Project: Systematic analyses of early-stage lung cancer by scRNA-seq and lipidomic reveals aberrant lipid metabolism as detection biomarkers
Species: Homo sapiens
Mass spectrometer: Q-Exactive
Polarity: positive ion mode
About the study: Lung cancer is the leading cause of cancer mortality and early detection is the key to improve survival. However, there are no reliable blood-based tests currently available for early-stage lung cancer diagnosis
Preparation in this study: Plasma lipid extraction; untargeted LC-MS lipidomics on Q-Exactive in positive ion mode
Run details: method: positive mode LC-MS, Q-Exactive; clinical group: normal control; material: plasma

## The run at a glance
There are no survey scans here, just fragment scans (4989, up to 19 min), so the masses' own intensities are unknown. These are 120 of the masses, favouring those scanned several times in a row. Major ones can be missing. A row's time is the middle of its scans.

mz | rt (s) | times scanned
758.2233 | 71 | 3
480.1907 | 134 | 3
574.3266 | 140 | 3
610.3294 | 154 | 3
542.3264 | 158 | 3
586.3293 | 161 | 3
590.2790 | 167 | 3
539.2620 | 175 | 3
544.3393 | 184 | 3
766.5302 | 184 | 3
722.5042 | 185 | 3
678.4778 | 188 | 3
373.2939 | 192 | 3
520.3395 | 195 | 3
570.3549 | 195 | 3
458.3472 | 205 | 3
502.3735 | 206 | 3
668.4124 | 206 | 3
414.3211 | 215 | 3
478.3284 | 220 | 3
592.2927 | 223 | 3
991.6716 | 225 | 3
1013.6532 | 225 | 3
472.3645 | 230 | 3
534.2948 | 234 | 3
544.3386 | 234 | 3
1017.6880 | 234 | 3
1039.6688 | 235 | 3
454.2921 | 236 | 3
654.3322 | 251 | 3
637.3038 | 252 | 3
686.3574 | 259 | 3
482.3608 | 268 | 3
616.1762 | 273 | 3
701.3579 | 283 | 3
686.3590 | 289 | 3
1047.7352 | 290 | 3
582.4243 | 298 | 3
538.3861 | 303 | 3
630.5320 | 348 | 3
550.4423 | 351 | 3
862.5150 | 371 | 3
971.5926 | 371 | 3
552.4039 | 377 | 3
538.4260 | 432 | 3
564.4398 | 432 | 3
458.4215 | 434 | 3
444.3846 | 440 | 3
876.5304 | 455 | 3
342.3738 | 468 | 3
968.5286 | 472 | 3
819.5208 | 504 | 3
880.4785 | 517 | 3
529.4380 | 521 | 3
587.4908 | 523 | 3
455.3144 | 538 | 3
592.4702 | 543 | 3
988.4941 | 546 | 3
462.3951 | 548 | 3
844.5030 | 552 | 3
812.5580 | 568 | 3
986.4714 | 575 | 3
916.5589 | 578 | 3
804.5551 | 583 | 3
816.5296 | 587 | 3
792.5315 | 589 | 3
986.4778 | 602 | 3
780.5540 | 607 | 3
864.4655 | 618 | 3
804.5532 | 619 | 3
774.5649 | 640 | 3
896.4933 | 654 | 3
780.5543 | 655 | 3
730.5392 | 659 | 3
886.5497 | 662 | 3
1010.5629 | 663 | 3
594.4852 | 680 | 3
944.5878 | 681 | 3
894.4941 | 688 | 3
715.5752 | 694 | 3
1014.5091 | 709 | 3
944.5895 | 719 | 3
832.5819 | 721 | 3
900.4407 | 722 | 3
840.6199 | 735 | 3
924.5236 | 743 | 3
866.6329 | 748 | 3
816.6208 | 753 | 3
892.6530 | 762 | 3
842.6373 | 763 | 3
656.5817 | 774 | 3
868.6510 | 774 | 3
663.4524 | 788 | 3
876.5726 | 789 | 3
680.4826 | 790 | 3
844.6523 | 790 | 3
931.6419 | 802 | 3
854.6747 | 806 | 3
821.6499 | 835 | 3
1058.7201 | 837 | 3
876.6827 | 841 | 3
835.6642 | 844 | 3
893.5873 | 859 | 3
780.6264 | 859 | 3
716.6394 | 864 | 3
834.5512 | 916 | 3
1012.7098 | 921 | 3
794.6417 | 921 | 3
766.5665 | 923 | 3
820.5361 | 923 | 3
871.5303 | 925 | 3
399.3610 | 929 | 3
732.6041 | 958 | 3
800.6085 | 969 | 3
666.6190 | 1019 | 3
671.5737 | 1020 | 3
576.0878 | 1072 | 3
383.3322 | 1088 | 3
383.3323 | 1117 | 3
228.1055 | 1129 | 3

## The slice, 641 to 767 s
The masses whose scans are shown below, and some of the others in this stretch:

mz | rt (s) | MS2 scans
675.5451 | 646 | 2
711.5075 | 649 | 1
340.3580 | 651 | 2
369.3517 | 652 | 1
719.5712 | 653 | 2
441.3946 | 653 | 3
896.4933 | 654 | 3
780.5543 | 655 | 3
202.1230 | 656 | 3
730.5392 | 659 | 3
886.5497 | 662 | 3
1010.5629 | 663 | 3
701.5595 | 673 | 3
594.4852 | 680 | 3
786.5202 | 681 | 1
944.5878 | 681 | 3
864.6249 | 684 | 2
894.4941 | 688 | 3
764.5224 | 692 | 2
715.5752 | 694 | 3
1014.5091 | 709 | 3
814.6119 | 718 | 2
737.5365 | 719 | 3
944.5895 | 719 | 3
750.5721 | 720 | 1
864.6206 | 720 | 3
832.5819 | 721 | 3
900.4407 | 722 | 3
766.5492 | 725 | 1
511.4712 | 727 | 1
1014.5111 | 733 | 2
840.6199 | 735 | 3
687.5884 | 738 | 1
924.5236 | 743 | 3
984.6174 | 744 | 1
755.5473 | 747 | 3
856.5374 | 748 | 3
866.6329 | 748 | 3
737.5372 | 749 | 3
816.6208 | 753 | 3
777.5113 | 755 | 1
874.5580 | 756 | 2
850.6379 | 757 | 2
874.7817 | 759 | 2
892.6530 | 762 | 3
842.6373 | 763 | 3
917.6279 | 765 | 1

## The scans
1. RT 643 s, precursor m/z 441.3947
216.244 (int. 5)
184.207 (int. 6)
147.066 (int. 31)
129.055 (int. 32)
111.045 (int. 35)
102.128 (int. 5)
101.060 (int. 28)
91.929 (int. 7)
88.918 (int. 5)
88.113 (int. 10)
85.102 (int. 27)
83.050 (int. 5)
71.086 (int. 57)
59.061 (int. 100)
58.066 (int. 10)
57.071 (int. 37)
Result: Ion C27H53O4+, likely [M+H]+ of C27H52O4; structure open. (p = 0.90).
Peak assignments: 57.071 C4H9+; 71.086 C5H11+; 83.050 C5H7O+; 85.102 C6H13+; 101.060 C5H9O2+; 111.045 C6H7O2+; 129.055 C6H9O3+; 147.066 C6H11O4+
Structure candidates for C27H52O4 [M+H]+, most likely first: 14% CCCCCCCCCCCCCOC(=O)CCCCC(=O)OCCCCCCCC (in silico); 86% none of these

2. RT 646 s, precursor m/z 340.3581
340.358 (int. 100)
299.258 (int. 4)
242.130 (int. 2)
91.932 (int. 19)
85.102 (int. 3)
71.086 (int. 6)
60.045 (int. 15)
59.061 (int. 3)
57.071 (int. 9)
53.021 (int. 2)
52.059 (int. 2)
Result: Ion C22H46NO+, likely [M+H]+ of C22H45NO; structure open. (p = 0.94).
Peak assignments: 57.071 C4H9+; 60.045 C2H6NO+; 71.086 C5H11+; 85.102 C6H13+; 340.358 C22H46NO+ (precursor)
Structure candidates for C22H45NO [M+H]+, most likely first: 47% N-icosylacetamide, CCCCCCCCCCCCCCCCCCCCNC(C)=O; 12% Docosanamide, CCCCCCCCCCCCCCCCCCCCCC(N)=O; 41% none of these

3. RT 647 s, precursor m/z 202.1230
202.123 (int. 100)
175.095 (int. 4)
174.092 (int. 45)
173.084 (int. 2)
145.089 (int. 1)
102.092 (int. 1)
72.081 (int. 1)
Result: Tentatively 6-ethoxy-2,4-dimethylquinoline, CCOc1ccc2nc(C)cc(C)c2c1 (C13H15NO, [M+H]+). (p = 0.67).
Peak assignments: 174.092 C11H12NO+; 202.123 C13H16NO+ (precursor)
Structure candidates for C13H15NO [M+H]+, most likely first: 67% 6-ethoxy-2,4-dimethylquinoline, CCOc1ccc2nc(C)cc(C)c2c1; 33% none of these

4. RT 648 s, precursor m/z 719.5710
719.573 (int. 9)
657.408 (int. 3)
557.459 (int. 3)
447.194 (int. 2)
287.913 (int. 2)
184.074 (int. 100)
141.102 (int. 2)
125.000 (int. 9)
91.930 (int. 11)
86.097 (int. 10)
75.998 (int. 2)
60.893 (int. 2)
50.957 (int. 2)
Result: Ion C39H80N2O7P+, likely [M+H]+ of C39H79N2O7P; structure open. (p = 0.84).
Peak assignments: 86.097 C5H12N+; 719.573 C39H80N2O7P+ (precursor)

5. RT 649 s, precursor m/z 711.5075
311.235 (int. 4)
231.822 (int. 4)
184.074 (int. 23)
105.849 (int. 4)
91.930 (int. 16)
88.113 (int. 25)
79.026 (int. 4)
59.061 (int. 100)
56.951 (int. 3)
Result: Small ions: 88.113 C5H14N+, 59.061 C2H7N2+.

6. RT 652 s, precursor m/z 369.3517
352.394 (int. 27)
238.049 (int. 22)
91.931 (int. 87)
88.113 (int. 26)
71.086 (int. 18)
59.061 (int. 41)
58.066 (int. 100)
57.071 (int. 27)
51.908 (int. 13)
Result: Small ions: 88.113 C5H14N+, 71.086 C5H11+, 59.061 C2H7N2+, 58.066 C3H8N+, 57.071 C4H9+.

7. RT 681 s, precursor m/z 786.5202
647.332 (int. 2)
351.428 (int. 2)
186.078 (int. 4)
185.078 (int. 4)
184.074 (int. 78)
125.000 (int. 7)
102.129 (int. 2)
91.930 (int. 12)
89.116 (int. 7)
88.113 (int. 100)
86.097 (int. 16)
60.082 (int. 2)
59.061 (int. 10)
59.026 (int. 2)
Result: Small ions: 88.113 C5H14N+, 86.097 C5H12N+, 59.061 C2H7N2+.

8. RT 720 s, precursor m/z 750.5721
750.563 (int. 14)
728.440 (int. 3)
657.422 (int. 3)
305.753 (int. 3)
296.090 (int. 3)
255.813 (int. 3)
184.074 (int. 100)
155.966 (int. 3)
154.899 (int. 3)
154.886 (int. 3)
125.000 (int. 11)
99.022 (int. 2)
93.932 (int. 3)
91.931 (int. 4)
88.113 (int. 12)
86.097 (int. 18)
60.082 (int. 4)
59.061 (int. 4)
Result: Small ions: 88.113 C5H14N+, 86.097 C5H12N+.

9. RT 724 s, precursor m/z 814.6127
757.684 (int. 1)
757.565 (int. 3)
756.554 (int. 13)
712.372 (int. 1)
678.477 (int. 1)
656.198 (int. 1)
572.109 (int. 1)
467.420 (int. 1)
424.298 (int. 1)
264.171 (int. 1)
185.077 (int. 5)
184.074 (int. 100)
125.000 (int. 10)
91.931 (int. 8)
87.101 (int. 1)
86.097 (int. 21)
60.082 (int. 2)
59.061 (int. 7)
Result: Small ions: 86.097 C5H12N+, 59.061 C2H7N2+.

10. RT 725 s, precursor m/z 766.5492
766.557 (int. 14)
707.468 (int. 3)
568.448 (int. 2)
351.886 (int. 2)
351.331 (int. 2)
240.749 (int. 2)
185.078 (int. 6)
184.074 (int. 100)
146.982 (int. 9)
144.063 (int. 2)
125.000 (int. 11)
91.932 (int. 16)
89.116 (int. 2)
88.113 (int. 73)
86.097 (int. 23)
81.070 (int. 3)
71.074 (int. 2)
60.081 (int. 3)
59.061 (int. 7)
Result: Small ions: 88.113 C5H14N+, 86.097 C5H12N+, 59.061 C2H7N2+.

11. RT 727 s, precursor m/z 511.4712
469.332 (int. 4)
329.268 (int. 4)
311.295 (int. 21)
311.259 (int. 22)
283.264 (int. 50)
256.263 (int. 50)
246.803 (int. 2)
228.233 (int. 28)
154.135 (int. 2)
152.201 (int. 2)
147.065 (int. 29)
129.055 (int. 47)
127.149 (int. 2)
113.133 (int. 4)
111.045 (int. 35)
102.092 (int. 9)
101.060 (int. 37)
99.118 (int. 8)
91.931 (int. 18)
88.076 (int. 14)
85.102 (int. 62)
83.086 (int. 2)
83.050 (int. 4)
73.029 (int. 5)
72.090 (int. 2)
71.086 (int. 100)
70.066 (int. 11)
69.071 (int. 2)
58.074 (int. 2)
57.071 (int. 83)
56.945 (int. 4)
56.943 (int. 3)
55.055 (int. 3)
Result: Small ions: 99.118 C7H15+, 88.076 C4H10NO+, 85.102 C6H13+, 71.086 C5H11+, 70.066 C4H8N+, 57.071 C4H9+.

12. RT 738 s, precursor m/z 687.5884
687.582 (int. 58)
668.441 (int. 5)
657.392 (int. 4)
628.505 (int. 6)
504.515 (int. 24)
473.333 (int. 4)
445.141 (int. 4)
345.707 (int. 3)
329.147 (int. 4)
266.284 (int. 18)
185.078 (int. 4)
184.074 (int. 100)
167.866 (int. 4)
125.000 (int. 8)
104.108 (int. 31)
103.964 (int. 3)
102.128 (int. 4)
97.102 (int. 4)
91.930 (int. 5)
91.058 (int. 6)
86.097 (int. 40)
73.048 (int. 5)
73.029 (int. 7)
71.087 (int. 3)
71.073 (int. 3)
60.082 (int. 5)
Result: Small ions: 104.108 C5H14NO+, 86.097 C5H12N+, 73.029 C3H5O2+.

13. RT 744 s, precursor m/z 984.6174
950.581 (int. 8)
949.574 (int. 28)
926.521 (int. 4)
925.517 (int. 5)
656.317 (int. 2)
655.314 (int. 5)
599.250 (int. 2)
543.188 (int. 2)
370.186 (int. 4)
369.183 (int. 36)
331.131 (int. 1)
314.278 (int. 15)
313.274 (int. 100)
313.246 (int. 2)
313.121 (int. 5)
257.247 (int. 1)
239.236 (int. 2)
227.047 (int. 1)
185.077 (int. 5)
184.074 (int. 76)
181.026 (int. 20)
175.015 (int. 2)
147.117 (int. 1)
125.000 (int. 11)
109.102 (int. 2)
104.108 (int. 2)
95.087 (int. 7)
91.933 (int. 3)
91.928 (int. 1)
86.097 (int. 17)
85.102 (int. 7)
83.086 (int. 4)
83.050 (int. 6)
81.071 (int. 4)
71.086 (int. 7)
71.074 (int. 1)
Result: Small ions: 95.087 C7H11+, 86.097 C5H12N+, 85.102 C6H13+, 71.086 C5H11+.

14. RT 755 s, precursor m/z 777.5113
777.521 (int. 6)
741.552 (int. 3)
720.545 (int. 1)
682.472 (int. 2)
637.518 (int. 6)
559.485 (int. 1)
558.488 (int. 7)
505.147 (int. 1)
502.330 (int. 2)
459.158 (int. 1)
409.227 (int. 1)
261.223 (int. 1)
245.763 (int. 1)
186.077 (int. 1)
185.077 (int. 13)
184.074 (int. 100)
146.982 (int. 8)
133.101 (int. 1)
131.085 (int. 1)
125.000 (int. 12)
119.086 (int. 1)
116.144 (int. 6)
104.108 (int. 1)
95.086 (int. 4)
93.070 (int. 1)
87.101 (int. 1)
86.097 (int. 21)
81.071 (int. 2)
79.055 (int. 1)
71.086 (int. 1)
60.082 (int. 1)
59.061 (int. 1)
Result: Small ions: 116.144 C7H18N+, 86.097 C5H12N+.

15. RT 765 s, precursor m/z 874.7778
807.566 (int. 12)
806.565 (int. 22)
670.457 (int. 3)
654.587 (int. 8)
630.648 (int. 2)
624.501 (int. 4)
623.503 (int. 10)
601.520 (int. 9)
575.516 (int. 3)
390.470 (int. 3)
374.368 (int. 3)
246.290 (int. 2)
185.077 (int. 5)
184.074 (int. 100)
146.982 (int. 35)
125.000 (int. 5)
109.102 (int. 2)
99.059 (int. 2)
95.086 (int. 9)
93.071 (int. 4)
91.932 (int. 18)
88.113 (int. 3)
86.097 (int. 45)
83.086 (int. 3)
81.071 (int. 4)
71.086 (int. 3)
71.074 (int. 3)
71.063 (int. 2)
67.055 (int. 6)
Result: Small ions: 95.086 C7H11+, 86.097 C5H12N+, 67.055 C5H7+.

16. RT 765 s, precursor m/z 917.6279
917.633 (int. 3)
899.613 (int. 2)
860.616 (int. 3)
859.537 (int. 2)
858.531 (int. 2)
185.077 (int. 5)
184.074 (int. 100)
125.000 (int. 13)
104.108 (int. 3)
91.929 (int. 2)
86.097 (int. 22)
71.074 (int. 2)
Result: The ion is C48H90N2O12P+. A better scan would help confirm this. (p = 0.90).
Peak assignments: 86.097 C5H12N+; 917.633 C48H90N2O12P+ (precursor)

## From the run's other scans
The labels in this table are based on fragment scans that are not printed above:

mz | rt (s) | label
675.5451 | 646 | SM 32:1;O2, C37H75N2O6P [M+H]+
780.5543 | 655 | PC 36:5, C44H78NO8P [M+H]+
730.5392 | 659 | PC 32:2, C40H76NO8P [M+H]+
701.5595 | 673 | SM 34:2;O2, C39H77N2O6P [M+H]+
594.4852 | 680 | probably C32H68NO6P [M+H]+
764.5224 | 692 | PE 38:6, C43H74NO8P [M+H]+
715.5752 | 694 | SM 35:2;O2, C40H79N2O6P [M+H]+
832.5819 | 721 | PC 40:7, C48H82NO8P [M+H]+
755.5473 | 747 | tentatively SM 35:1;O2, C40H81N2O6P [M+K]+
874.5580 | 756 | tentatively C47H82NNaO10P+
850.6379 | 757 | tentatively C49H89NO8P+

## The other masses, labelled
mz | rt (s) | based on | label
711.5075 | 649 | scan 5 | unknown
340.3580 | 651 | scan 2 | probably C22H45NO [M+H]+
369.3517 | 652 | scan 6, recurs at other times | unknown (perhaps background, or a peak's tail)
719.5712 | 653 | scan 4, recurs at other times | probably C39H79N2O7P [M+H]+ (perhaps background, or a peak's tail)
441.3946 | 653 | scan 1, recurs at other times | probably C27H52O4 [M+H]+ (perhaps background, or a peak's tail)
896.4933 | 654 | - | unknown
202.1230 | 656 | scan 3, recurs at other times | tentatively 6-ethoxy-2,4-dimethylquinoline, C13H15NO [M+H]+ (perhaps background, or a peak's tail)
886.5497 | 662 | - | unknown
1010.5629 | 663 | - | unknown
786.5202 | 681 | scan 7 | unknown
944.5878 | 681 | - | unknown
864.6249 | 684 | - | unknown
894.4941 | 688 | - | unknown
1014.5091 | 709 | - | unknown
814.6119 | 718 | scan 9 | unknown
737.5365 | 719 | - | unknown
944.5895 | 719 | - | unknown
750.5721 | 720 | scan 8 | unknown
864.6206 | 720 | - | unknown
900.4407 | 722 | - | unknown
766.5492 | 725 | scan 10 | unknown
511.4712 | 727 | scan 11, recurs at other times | unknown (perhaps background, or a peak's tail)
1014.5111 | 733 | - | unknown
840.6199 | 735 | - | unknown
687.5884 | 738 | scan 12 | unknown
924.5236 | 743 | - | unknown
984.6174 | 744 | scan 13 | unknown
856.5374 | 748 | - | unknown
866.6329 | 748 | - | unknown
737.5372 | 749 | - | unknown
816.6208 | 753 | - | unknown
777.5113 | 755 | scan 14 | unknown
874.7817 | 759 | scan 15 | unknown
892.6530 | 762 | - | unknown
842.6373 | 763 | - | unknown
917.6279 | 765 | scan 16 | probably C48H90N2O12P+